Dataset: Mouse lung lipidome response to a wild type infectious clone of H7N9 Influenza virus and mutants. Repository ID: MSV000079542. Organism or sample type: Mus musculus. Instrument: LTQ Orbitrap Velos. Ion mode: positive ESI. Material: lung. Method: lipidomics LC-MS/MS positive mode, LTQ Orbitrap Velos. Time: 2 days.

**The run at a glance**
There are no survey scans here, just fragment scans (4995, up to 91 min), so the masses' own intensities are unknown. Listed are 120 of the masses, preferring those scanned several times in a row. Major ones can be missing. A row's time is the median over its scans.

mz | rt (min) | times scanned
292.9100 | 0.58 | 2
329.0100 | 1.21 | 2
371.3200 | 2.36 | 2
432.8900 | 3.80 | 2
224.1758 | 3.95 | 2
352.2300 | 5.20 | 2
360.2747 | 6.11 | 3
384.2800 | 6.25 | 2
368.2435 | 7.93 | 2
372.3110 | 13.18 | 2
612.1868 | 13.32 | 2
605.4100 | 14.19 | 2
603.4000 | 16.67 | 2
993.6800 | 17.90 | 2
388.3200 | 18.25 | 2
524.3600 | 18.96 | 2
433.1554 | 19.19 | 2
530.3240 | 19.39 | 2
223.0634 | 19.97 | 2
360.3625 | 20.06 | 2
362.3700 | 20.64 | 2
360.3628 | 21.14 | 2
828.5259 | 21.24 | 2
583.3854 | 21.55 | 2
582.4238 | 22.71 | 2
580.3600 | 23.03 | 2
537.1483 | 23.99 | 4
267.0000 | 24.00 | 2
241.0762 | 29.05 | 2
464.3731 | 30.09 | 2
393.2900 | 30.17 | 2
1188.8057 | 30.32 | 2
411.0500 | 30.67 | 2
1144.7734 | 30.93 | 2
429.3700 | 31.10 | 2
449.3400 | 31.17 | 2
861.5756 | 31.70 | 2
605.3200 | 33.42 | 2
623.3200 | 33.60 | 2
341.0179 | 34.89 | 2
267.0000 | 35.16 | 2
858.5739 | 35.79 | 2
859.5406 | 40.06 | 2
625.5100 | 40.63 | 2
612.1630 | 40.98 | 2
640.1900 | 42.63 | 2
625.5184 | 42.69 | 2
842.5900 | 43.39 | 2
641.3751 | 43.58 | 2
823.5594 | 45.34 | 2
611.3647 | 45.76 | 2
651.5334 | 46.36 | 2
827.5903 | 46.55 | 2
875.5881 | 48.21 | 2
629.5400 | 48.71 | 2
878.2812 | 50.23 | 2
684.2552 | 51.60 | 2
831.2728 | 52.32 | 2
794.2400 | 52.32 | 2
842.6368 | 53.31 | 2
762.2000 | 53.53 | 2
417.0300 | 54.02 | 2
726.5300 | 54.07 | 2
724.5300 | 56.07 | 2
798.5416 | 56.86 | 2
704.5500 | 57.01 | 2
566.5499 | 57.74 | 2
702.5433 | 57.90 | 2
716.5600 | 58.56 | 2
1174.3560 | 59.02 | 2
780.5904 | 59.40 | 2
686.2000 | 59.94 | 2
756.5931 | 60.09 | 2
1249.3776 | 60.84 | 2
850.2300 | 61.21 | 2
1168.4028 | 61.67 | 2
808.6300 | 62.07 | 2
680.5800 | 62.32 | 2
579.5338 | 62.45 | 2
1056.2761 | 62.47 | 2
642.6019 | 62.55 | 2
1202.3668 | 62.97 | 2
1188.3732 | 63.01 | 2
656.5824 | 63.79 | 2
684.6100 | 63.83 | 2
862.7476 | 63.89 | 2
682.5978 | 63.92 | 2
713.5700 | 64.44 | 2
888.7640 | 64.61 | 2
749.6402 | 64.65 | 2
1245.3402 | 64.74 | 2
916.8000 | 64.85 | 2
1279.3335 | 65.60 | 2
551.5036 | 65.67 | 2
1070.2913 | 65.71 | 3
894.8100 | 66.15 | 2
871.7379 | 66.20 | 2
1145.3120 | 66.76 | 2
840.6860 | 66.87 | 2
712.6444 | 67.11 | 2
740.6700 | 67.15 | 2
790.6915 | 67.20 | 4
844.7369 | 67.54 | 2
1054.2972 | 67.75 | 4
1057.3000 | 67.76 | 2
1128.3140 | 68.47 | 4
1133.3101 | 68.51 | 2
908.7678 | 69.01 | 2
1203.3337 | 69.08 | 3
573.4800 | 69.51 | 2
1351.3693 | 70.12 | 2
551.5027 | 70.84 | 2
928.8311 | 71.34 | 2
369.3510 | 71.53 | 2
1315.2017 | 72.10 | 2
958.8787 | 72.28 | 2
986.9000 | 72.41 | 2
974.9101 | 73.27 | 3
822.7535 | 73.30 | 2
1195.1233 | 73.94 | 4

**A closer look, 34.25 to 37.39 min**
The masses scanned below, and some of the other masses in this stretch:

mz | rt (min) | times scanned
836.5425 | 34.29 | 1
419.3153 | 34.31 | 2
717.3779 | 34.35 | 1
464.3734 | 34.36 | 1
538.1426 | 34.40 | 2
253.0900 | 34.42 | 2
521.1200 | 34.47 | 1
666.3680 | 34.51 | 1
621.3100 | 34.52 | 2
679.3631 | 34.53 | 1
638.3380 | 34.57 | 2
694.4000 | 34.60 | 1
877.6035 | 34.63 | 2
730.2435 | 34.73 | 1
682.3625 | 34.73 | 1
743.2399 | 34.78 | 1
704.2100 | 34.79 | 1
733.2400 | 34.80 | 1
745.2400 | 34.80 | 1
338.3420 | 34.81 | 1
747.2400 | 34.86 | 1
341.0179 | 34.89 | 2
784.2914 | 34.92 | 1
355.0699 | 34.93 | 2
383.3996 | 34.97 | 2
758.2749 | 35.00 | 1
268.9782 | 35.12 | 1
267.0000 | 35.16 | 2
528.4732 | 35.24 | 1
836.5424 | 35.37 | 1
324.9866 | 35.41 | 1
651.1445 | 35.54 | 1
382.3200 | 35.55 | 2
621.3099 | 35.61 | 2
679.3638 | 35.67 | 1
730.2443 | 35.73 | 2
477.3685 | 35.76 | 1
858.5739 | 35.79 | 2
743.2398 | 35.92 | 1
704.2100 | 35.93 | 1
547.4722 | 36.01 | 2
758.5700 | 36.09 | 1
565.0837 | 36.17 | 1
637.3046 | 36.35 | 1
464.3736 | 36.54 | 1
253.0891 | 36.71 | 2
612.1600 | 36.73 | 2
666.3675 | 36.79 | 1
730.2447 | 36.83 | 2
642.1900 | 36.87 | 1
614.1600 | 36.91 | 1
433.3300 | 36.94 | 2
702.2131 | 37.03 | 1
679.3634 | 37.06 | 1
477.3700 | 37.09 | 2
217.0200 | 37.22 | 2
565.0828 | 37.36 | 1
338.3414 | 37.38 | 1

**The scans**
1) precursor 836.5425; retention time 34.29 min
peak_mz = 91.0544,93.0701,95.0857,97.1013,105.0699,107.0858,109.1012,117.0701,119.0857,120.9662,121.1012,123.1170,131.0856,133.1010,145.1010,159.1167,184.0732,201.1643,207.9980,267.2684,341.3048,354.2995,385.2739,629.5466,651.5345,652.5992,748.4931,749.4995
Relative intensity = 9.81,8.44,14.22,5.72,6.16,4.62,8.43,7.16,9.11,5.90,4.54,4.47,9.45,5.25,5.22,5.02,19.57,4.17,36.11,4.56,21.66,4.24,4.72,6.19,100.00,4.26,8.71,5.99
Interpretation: Fragments are those of a phosphatidylserine. Mass fits PS 40:6, C46H78NO10P, as [M+H]+.
Peak assignments: 91.0544 = C7H7+ | 93.0701 = C7H9+ | 95.0857 = C7H11+ | 97.1013 = C7H13+ | 105.0699 = C8H9+ | 107.0858 = C8H11+ | 109.1012 = C8H13+ | 117.0701 = C9H9+ | 119.0857 = C9H11+ | 121.1012 = C9H13+ | 123.1170 = C9H15+ | 131.0856 = C10H11+ | 133.1010 = C10H13+ | 145.1010 = C11H13+ | 159.1167 = C12H15+ | 201.1643 = C15H21+ | 267.2684 = C18H35O+ | 341.3048 = C21H41O3+ | 354.2995 = C21H40NO3+ | 385.2739 = C25H37O3+ | 748.4931 = C42H71NO8P+ (C4H8O2 lost)

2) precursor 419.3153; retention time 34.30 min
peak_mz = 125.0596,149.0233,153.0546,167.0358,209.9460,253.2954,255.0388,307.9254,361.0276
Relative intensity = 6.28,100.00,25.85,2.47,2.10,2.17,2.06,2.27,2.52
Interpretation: Ion C26H43O4+, likely [M+H]+ of C26H42O4; structure open. Class: Benzene and substituted derivatives.
Peak assignments: 125.0596 = C7H9O2+ | 149.0233 = C8H5O3+ | 153.0546 = C8H9O3+
Possible structures for C26H42O4 [M+H]+ (probability): Diisononyl phthalate, CC(C)CCCCCCOC(=O)c1ccccc1C(=O)OCCCCCCC(C)C, p=29% | Dinonyl phthalate, CCCCCCCCCOC(=O)c1ccccc1C(=O)OCCCCCCCCC, p=5% | Octyl decyl phthalate, CCCCCCCCCCOC(=O)c1ccccc1C(=O)OCCCCCCCC, p=4% | bis(2-ethylheptyl) benzene-1,2-dicarboxylate, CCCCCC(CC)COC(=O)c1ccccc1C(=O)OCC(CC)CCCCC, p=4% | not listed, p=58%

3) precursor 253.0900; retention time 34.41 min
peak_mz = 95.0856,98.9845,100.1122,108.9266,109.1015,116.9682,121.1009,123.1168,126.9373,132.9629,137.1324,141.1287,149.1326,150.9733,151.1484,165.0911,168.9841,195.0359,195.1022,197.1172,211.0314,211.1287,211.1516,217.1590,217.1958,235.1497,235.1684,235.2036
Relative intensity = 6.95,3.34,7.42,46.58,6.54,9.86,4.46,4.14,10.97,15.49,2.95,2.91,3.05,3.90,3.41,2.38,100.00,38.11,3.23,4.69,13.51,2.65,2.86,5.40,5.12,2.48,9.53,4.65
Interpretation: Low-mass fragments fit 109.1015 C8H13+, 95.0856 C7H11+. No formula scored well. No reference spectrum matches.

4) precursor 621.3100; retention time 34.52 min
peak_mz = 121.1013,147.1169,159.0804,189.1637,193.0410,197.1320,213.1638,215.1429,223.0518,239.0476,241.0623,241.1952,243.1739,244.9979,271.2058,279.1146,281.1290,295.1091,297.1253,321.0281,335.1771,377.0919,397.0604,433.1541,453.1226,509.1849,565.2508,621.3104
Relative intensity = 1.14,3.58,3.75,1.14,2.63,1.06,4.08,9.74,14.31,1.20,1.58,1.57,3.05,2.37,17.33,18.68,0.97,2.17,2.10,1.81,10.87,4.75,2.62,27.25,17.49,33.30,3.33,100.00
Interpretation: Ion C33H51O7P2+, likely [M+H]+ of C33H50O7P2; structure open.
Peak assignments: 147.1169 = C11H15+ | 159.0804 = C11H11O+ | 213.1638 = C16H21+ | 215.1429 = C15H19O+ | 223.0518 = C11H12O3P+ | 241.0623 = C11H14O4P+ | 241.1952 = C18H25+ | 243.1739 = C17H23O+ | 244.9979 = C5H11O7P2+ | 271.2058 = C19H27O+ | 279.1146 = C15H20O3P+ | 295.1091 = C15H20O4P+ | 297.1253 = C15H22O4P+ | 321.0281 = C11H15O7P2+ | 335.1771 = C19H28O3P+ | 377.0919 = C15H23O7P2+ | 397.0604 = C17H19O7P2+ | 433.1541 = C19H31O7P2+ | 453.1226 = C21H27O7P2+ | 509.1849 = C25H35O7P2+ | 565.2508 = C29H43O7P2+ (C4H8 lost) | 621.3104 = C33H51O7P2+ precursor

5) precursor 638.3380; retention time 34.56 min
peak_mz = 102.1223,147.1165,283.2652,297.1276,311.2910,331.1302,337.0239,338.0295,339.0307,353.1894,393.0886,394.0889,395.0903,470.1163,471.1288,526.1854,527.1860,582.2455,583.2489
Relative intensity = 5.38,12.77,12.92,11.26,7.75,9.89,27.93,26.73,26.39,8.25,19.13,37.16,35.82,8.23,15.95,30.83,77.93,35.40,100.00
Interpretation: Ion formula probably C33H54NO7P2+. This ion alone may not settle the call. Much of the strong signal is not assigned to this ion.

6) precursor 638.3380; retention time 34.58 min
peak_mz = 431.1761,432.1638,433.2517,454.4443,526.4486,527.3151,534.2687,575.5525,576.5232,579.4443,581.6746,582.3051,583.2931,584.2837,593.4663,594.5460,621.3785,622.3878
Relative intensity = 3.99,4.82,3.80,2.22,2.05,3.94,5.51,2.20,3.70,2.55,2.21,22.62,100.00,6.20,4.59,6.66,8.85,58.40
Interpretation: Ion formula probably C33H54NO7P2+. This ion alone may not settle the call.
Peak assignments: 583.2931 = C30H49O7P2+ (C3H5N lost)

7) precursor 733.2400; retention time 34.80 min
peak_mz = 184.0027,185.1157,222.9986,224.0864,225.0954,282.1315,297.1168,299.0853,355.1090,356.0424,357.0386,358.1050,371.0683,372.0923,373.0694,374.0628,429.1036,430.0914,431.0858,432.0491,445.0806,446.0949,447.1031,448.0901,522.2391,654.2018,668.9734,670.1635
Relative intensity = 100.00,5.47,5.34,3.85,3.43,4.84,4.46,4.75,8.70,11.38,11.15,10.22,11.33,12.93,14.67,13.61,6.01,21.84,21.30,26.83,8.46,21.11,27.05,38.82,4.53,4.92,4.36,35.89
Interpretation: Ranked ion formulas (unconfirmed): C29H41N4O18+ 0.09. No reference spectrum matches.

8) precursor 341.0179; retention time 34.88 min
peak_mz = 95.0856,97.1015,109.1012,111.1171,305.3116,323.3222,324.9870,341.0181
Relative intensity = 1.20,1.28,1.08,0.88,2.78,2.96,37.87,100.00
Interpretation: Ranked ion formulas (unconfirmed): C10H15O9P2+ 0.31. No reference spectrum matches.

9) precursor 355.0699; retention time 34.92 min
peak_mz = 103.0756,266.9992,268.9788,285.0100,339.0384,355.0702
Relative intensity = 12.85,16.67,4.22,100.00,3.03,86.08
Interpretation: Likely siloxane background ion.

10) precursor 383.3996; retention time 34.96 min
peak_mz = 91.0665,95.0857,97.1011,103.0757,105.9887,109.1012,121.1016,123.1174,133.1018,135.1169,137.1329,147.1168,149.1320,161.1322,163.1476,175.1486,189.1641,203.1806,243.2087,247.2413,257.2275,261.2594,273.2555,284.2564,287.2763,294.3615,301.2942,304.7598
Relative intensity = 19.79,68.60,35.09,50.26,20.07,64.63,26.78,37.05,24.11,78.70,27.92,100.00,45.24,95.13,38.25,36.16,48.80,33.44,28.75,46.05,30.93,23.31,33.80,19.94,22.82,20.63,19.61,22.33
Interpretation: Low-mass fragments fit 163.1476 C12H19+, 161.1322 C12H17+, 149.1320 C11H17+, 147.1168 C11H15+, 137.1329 C10H17+, 135.1169 C10H15+, 133.1018 C10H13+, 123.1174 C9H15+, 121.1016 C9H13+, 109.1012 C8H13+, 103.0757 C5H11O2+, 97.1011 C7H13+, 95.0857 C7H11+. No formula scored well. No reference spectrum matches.

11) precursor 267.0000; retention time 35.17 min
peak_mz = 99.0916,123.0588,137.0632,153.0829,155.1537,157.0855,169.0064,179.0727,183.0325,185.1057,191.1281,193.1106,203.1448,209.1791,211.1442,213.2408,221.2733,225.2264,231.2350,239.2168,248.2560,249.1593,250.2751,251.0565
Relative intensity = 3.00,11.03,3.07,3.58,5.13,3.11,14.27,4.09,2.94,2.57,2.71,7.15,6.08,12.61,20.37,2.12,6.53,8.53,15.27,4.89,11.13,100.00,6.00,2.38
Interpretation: Likely inorganic or metal-containing ion. A better scan would help confirm this.

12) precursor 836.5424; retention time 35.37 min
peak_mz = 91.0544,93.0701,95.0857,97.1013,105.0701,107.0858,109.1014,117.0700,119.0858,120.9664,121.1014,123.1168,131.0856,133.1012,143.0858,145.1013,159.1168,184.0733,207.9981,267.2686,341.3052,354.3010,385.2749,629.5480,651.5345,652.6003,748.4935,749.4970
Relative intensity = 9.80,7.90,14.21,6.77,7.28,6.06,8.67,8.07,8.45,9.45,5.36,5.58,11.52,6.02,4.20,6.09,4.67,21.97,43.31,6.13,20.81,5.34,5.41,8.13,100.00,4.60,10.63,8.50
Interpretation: Lipid: PS 40:6 (C46H78NO10P, [M+H]+). Only the total of carbons and double bonds is known.
Peak assignments: 91.0544 = C7H7+ | 93.0701 = C7H9+ | 95.0857 = C7H11+ | 97.1013 = C7H13+ | 105.0701 = C8H9+ | 107.0858 = C8H11+ | 109.1014 = C8H13+ | 117.0700 = C9H9+ | 119.0858 = C9H11+ | 121.1014 = C9H13+ | 123.1168 = C9H15+ | 131.0856 = C10H11+ | 133.1012 = C10H13+ | 143.0858 = C11H11+ | 145.1013 = C11H13+ | 159.1168 = C12H15+ | 267.2686 = C18H35O+ | 341.3052 = C21H41O3+ | 354.3010 = C21H40NO3+ | 385.2749 = C25H37O3+ | 748.4935 = C42H71NO8P+ (C4H8O2 lost)

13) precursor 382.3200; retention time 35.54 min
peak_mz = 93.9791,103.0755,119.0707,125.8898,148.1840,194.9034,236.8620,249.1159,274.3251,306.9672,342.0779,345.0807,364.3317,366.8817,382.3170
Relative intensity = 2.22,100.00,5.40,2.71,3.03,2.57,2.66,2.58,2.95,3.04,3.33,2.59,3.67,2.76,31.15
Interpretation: Low-mass fragments fit 119.0707 C5H11O3+, 103.0755 C5H11O2+. No formula scored well. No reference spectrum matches.

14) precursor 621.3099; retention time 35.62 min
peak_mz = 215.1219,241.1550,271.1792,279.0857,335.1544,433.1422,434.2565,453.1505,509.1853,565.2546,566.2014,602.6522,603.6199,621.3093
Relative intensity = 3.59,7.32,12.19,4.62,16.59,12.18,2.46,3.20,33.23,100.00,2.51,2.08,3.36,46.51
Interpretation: The ion is C33H51O7P2+. A better scan would help confirm this. Much of the strong signal is not assigned to this ion.

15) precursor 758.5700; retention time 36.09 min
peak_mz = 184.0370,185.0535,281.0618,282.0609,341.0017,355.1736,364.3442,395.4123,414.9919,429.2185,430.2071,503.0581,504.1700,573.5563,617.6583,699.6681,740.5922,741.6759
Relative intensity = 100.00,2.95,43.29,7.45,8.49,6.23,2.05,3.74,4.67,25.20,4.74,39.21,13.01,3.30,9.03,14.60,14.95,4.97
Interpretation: Ion formula probably C42H81NO8P+.

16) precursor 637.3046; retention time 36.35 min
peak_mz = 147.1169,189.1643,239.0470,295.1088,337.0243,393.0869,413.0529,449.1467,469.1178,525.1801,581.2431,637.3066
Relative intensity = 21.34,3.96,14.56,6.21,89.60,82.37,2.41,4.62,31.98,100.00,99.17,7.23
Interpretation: Ion formula probably C33H51O8P2+.
Peak assignments: 147.1169 = C11H15+ | 239.0470 = C11H12O4P+ | 337.0243 = C11H15O8P2+ | 393.0869 = C15H23O8P2+ | 469.1178 = C21H27O8P2+ | 525.1801 = C25H35O8P2+ | 581.2431 = C29H43O8P2+ (C4H8 lost) | 637.3066 = C33H51O8P2+ precursor
Possible structures for C33H50O8P2 [M+H]+ (probability): CC(C)(C)c1ccc(OP2(=O)OCC3(CO2)COP(=O)(Oc2ccc(C(C)(C)C)cc2C(C)(C)C)OC3)c(C(C)(C)C)c1, p=28% | not listed, p=72%

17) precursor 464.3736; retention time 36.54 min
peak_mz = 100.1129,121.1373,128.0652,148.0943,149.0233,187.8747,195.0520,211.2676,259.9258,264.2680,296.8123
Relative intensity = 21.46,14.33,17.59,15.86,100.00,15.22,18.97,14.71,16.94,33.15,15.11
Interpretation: The ion is C28H50NO4+.
Peak assignments: 149.0233 = C8H5O3+ | 264.2680 = C18H34N+

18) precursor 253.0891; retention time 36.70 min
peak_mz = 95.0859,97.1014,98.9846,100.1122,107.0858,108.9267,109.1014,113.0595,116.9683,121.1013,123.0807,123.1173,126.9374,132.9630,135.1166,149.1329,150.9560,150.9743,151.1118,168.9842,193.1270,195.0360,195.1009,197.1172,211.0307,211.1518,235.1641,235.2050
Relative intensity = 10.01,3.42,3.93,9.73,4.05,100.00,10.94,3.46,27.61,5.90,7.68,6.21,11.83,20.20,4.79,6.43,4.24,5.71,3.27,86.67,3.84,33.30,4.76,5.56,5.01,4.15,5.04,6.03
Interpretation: Low-mass fragments fit 149.1329 C11H17+, 123.1173 C9H15+, 123.0807 C8H11O+, 121.1013 C9H13+, 109.1014 C8H13+, 95.0859 C7H11+. No formula scored well. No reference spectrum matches.

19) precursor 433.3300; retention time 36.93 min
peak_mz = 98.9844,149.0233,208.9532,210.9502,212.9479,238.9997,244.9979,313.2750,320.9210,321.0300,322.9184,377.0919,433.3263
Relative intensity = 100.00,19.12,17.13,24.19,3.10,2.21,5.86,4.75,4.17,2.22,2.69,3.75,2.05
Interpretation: Ion formula probably C27H45O4+. Much of the strong signal is not assigned to this ion.

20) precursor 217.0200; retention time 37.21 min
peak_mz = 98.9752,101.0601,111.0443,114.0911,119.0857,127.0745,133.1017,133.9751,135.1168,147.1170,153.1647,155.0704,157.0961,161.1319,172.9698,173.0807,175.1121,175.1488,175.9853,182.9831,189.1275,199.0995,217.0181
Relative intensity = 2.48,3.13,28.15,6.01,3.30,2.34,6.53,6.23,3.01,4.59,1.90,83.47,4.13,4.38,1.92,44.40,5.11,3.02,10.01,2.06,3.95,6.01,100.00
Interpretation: No formula scored well. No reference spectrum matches.

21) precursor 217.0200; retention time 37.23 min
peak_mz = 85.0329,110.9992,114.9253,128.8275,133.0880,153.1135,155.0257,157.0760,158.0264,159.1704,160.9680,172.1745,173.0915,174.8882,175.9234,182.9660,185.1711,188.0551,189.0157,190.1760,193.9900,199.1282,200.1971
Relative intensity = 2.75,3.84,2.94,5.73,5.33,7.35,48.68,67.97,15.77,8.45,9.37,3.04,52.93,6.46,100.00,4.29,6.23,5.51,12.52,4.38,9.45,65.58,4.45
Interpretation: No formula scored well. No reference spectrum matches.

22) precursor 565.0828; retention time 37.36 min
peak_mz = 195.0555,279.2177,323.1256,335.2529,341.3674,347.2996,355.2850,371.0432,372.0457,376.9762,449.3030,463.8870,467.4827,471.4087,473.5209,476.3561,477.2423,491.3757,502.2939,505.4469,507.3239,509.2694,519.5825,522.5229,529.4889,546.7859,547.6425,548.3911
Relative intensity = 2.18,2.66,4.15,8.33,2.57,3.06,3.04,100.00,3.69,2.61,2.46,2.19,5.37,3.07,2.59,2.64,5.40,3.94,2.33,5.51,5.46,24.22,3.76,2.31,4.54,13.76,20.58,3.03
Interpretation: Ion formula probably C16H27N2O16P2+. A better scan would help confirm this.

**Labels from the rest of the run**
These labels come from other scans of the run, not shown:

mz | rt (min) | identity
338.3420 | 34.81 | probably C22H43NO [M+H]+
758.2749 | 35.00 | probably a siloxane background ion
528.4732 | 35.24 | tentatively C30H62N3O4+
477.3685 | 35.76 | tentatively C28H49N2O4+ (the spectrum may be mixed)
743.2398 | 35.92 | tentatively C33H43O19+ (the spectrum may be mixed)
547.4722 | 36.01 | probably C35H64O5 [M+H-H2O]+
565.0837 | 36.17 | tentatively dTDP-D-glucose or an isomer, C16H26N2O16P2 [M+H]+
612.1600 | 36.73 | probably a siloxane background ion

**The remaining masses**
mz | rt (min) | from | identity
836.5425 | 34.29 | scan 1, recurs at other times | PS 40:6, C46H78NO10P [M+H]+ (perhaps background, or a peak's tail)
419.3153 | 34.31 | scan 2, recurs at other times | probably C26H42O4 [M+H]+ (perhaps background, or a peak's tail)
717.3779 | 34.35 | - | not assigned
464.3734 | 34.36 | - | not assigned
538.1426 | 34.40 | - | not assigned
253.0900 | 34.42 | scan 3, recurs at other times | not assigned (perhaps background, or a peak's tail)
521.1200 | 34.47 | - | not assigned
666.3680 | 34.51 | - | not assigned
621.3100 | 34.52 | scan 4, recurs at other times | probably C33H50O7P2 [M+H]+ (perhaps background, or a peak's tail)
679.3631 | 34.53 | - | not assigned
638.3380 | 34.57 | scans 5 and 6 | tentatively C33H54NO7P2+ (the spectrum may be mixed)
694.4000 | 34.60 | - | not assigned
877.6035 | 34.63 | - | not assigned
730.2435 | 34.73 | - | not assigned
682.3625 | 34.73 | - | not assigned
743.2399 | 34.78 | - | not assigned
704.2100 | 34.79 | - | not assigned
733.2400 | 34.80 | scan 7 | not assigned
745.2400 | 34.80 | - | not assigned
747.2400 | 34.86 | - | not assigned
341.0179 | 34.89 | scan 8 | not assigned
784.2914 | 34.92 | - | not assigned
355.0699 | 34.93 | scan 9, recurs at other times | probably a siloxane background ion (perhaps background, or a peak's tail)
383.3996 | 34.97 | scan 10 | not assigned
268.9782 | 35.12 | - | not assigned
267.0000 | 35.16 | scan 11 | probably an inorganic or metal-containing ion
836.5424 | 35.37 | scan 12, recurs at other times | PS 40:6, C46H78NO10P [M+H]+ (perhaps background, or a peak's tail)
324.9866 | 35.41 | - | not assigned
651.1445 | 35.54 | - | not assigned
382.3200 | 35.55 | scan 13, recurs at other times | not assigned (perhaps background, or a peak's tail)
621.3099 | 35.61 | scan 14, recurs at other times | probably C33H51O7P2+ (the spectrum may be mixed) (perhaps background, or a peak's tail)
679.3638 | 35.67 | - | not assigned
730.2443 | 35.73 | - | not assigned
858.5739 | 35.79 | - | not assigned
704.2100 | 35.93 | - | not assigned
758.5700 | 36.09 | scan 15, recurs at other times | tentatively C42H81NO8P+ (perhaps background, or a peak's tail)
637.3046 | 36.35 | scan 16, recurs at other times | tentatively C33H51O8P2+ (perhaps background, or a peak's tail)
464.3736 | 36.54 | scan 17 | C28H50NO4+
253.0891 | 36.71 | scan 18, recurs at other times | not assigned (perhaps background, or a peak's tail)
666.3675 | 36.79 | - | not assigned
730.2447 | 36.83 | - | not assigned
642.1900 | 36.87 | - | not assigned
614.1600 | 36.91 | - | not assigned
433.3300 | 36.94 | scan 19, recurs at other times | tentatively C27H45O4+ (the spectrum may be mixed) (perhaps background, or a peak's tail)
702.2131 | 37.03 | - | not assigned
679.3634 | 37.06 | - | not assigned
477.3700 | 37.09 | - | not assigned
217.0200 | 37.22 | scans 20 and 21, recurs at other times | not assigned (perhaps background, or a peak's tail)
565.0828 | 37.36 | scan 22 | tentatively C16H27N2O16P2+
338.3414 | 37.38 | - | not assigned